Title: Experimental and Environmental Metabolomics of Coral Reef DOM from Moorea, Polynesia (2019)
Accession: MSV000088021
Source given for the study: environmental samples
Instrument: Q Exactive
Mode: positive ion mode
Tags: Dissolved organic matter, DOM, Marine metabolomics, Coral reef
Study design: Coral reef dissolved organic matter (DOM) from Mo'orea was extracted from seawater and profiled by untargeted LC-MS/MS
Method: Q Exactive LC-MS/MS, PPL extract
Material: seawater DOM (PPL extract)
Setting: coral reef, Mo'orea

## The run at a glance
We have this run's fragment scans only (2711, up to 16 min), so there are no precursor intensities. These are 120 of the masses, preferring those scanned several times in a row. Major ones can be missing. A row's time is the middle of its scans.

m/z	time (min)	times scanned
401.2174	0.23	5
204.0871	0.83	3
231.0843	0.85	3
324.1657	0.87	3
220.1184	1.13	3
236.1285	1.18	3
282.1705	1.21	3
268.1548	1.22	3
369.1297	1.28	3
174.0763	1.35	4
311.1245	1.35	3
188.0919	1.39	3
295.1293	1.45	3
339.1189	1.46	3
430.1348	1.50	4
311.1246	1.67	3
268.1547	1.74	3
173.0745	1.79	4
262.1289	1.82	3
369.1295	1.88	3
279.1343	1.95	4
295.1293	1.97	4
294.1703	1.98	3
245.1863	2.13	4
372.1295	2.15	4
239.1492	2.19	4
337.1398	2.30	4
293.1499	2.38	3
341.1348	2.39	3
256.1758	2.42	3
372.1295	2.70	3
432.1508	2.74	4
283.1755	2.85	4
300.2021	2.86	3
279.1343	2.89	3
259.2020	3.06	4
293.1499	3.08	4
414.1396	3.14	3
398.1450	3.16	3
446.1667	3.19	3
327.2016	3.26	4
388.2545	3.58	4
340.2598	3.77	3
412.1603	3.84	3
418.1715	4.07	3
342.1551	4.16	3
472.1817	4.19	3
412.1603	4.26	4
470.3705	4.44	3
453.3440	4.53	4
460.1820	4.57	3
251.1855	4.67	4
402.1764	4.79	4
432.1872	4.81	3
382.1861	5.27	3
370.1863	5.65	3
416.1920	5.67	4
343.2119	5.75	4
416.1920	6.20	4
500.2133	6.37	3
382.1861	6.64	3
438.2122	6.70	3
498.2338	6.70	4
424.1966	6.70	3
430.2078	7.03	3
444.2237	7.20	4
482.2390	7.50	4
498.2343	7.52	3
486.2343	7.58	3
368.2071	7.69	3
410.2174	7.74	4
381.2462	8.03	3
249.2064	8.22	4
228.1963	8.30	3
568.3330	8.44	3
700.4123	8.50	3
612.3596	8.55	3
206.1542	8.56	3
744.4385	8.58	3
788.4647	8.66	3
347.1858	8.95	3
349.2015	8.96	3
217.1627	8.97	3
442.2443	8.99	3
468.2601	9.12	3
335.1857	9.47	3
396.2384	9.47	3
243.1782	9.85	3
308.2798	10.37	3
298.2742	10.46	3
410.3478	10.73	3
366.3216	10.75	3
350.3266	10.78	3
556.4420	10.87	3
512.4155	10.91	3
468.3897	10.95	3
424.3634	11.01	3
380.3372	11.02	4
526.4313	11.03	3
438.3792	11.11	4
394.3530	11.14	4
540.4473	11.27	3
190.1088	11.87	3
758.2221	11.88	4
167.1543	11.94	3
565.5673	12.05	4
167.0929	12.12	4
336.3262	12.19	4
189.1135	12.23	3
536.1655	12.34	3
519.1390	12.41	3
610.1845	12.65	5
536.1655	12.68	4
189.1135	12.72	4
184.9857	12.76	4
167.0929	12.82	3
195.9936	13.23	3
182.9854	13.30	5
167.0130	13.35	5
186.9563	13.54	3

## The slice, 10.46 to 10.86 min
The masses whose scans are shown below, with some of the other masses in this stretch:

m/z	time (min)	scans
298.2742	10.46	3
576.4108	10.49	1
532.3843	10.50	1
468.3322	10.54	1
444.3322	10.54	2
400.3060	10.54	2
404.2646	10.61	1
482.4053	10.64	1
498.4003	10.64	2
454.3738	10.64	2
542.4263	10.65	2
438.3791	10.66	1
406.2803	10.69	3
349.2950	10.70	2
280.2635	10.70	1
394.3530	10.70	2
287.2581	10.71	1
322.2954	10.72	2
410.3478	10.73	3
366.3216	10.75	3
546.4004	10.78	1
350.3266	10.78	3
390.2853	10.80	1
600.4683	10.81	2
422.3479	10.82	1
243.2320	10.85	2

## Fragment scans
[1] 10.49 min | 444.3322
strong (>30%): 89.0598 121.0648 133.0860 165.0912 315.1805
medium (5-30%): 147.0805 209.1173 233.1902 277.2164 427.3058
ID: Likely CC(C)(C)CC(C)(C)c1ccc(OCCOCCOCCOCCOCCO)cc1 (C24H42O6, [M+NH4]+). Likely class: Benzene and substituted derivatives.
Fragment ions: 121.0648 = C8H9O+; 147.0805 = C10H11O+; 165.0912 = C10H13O2+; 209.1173 = C12H17O3+; 233.1902 = C16H25O+; 315.1805 = C16H27O6+; 427.3058 = C24H43O6+ (NH3 lost)
Chance of each structure for C24H42O6 [M+NH4]+: CC(C)(C)CC(C)(C)c1ccc(OCCOCCOCCOCCOCCO)cc1, p=0.76; something else, p=0.24

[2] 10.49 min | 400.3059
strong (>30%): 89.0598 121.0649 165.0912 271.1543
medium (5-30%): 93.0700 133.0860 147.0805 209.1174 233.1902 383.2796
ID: Likely Triton X-45(n=4), CC(C)(C)CC(C)(C)c1ccc(OCCOCCOCCOCCO)cc1 (C22H38O5, [M+NH4]+).
Fragment ions: 93.0700 = C7H9+; 121.0649 = C8H9O+; 147.0805 = C10H11O+; 165.0912 = C10H13O2+; 209.1174 = C12H17O3+; 271.1543 = C14H23O5+; 383.2796 = C22H39O5+ (NH3 lost)
Chance of each structure for C22H38O5 [M+NH4]+: Triton X-45(n=4), CC(C)(C)CC(C)(C)c1ccc(OCCOCCOCCOCCO)cc1, p=0.79; something else, p=0.21

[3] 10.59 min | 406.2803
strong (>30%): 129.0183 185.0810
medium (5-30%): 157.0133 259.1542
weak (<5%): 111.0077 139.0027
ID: Likely formula C20H36O7 ([M+NH4]+, ion C20H40NO7+). Likely class: Carboxylic acids and derivatives.
Fragment ions: 111.0077 = C5H3O3+; 129.0183 = C5H5O4+; 157.0133 = C6H5O5+; 185.0810 = C9H13O4+; 259.1542 = C13H23O5+
Chance of each structure for C20H36O7 [M+NH4]+: CCCCCCOC(=O)C(O)(CC(=O)OCCCC)CC(=O)OCCCC, p=0.28; CCCCCCOC(=O)CC(O)(CC(=O)OCCCC)C(=O)OCCCC (in silico), p=0.15; tributyl 2-ethoxypropane-1,2,3-tricarboxylate, CCCCOC(=O)CC(CC(=O)OCCCC)(OCC)C(=O)OCCCC, p=0.04; something else, p=0.53

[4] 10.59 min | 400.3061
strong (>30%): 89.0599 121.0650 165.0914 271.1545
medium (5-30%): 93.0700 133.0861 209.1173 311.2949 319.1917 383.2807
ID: Composition C22H42NO5+; not identified further.
Fragment ions: 93.0700 = C7H9+; 121.0650 = C8H9O+; 165.0914 = C10H13O2+; 209.1173 = C12H17O3+; 271.1545 = C14H23O5+; 311.2949 = C20H39O2+ (C2H3NO3 lost); 383.2807 = C22H39O5+ (NH3 lost)

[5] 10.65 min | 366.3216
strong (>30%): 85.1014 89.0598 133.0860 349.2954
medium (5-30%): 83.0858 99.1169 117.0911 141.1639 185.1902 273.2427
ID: Likely formula C19H40O5 ([M+NH4]+, ion C19H44NO5+).
Fragment ions: 83.0858 = C6H11+; 85.1014 = C6H13+; 99.1169 = C7H15+; 117.0911 = C6H13O2+; 141.1639 = C10H21+; 185.1902 = C12H25O+; 273.2427 = C16H33O3+; 349.2954 = C19H41O5+ (NH3 lost)

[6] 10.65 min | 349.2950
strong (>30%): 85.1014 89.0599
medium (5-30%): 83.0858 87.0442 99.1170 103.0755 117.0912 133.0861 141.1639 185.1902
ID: Appears at about the same time as scan 5, and the two masses fit one molecule, C19H40O5, as [M+NH4]+ there and [M+H]+ here. So this ion is probably C19H41O5+.
Fragment ions: 83.0858 = C6H11+; 85.1014 = C6H13+; 87.0442 = C4H7O2+; 99.1170 = C7H15+; 103.0755 = C5H11O2+; 117.0912 = C6H13O2+; 141.1639 = C10H21+; 185.1902 = C12H25O+

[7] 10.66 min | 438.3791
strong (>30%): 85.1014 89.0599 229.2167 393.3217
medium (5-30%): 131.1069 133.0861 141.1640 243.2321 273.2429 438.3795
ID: Likely formula C23H48O6 ([M+NH4]+, ion C23H52NO6+).
Fragment ions: 85.1014 = C6H13+; 131.1069 = C7H15O2+; 141.1640 = C10H21+; 229.2167 = C14H29O2+; 393.3217 = C21H45O6+ (C2H7N lost); 438.3795 = C23H52NO6+ (precursor)

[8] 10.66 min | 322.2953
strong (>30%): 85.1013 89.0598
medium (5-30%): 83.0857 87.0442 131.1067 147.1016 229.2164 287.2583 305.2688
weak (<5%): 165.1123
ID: Likely formula C17H36O4 ([M+NH4]+, ion C17H40NO4+).
Fragment ions: 83.0857 = C6H11+; 85.1013 = C6H13+; 87.0442 = C4H7O2+; 131.1067 = C7H15O2+; 147.1016 = C7H15O3+; 229.2164 = C14H29O2+; 287.2583 = C17H35O3+ (H2O + NH3 lost); 305.2688 = C17H37O4+ (NH3 lost)
Chance of each structure for C17H36O4 [M+NH4]+: CCCCCCCCCCOCCOCCOCC(C)O (in silico), p=0.16; something else, p=0.84

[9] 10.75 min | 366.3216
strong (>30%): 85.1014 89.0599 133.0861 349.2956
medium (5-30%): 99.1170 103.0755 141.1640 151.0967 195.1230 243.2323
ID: Likely formula C19H40O5 ([M+NH4]+, ion C19H44NO5+).
Fragment ions: 85.1014 = C6H13+; 99.1170 = C7H15+; 103.0755 = C5H11O2+; 141.1640 = C10H21+; 151.0967 = C6H15O4+; 195.1230 = C8H19O5+; 349.2956 = C19H41O5+ (NH3 lost)

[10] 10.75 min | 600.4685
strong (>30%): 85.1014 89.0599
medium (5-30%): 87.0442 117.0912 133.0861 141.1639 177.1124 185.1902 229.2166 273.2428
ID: Likely formula C30H62O10 ([M+NH4]+, ion C30H66NO10+).
Fragment ions: 85.1014 = C6H13+; 87.0442 = C4H7O2+; 89.0599 = C4H9O2+; 117.0912 = C6H13O2+; 133.0861 = C6H13O3+; 141.1639 = C10H21+; 177.1124 = C8H17O4+; 185.1902 = C12H25O+; 229.2166 = C14H29O2+; 273.2428 = C16H33O3+
Chance of each structure for C30H62O10 [M+NH4]+: CCCCCCCCCCOCC(C)OCC(C)OCCOCCOCCOCCOCCOCCOCCO, p=0.51; Polidocanol, CCCCCCCCCCCCOCCOCCOCCOCCOCCOCCOCCOCCOCCO, p=0.03; something else, p=0.46

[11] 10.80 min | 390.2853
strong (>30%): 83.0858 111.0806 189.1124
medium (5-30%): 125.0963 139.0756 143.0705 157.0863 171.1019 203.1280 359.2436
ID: Composition C20H40NO6+; not identified further.
Fragment ions: 83.0858 = C6H11+; 111.0806 = C7H11O+; 125.0963 = C8H13O+; 139.0756 = C8H11O2+; 143.0705 = C7H11O3+; 157.0863 = C8H13O3+; 171.1019 = C9H15O3+; 189.1124 = C9H17O4+; 203.1280 = C10H19O4+; 359.2436 = C19H35O6+ (CH5N lost)

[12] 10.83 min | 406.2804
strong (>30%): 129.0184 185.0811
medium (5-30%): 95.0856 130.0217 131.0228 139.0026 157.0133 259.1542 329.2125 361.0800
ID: Likely formula C20H36O7 ([M+NH4]+, ion C20H40NO7+). Likely class: Carboxylic acids and derivatives.
Fragment ions: 95.0856 = C7H11+; 129.0184 = C5H5O4+; 157.0133 = C6H5O5+; 185.0811 = C9H13O4+; 259.1542 = C13H23O5+
Chance of each structure for C20H36O7 [M+NH4]+: CCCCCCOC(=O)C(O)(CC(=O)OCCCC)CC(=O)OCCCC, p=0.28; CCCCCCOC(=O)CC(O)(CC(=O)OCCCC)C(=O)OCCCC (in silico), p=0.15; tributyl 2-ethoxypropane-1,2,3-tricarboxylate, CCCCOC(=O)CC(CC(=O)OCCCC)(OCC)C(=O)OCCCC, p=0.04; something else, p=0.53

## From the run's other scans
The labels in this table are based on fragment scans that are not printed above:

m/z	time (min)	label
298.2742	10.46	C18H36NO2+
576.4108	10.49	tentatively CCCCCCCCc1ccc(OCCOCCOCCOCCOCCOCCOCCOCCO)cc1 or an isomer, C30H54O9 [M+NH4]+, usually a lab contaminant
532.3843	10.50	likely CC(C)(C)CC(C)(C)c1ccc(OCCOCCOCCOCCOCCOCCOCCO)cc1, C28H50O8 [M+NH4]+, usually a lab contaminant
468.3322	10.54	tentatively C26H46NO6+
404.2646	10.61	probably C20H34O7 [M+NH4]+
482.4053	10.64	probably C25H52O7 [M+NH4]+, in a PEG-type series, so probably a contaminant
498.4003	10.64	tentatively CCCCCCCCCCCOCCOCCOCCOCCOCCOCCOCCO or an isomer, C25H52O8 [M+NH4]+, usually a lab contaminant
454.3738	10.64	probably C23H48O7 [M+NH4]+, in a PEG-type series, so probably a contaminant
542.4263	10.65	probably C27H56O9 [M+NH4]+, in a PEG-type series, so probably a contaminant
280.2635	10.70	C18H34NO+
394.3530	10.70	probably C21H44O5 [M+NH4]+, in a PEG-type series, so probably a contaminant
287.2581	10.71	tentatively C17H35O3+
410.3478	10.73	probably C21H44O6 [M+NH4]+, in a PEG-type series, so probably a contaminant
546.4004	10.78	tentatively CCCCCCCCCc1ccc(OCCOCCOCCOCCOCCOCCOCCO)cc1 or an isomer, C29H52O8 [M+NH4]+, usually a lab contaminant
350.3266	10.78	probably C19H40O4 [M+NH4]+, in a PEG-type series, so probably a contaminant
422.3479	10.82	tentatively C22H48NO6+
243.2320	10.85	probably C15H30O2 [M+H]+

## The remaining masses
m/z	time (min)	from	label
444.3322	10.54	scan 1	likely CC(C)(C)CC(C)(C)c1ccc(OCCOCCOCCOCCOCCO)cc1, C24H42O6 [M+NH4]+, usually a lab contaminant
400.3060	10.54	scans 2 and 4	likely Triton X-45(n=4), C22H38O5 [M+NH4]+, usually a lab contaminant
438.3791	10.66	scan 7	probably C23H48O6 [M+NH4]+, in a PEG-type series, so probably a contaminant
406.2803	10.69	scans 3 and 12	probably C20H36O7 [M+NH4]+
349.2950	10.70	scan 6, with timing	probably [M+H]+ of the molecule that gives 366.3216 (C19H40O5), in a PEG-type series, so probably a contaminant
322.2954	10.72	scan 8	probably C17H36O4 [M+NH4]+, in a PEG-type series, so probably a contaminant
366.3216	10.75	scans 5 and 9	probably C19H40O5 [M+NH4]+, in a PEG-type series, so probably a contaminant
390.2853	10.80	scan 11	C20H40NO6+
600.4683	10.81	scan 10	probably C30H62O10 [M+NH4]+, in a PEG-type series, so probably a contaminant

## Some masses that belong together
- At 10.75 min, 2 masses probably come from one molecule, C19H40O5, in a PEG-type series, so probably a contaminant: 366.3216 [M+NH4]+ and 349.2950 [M+H]+.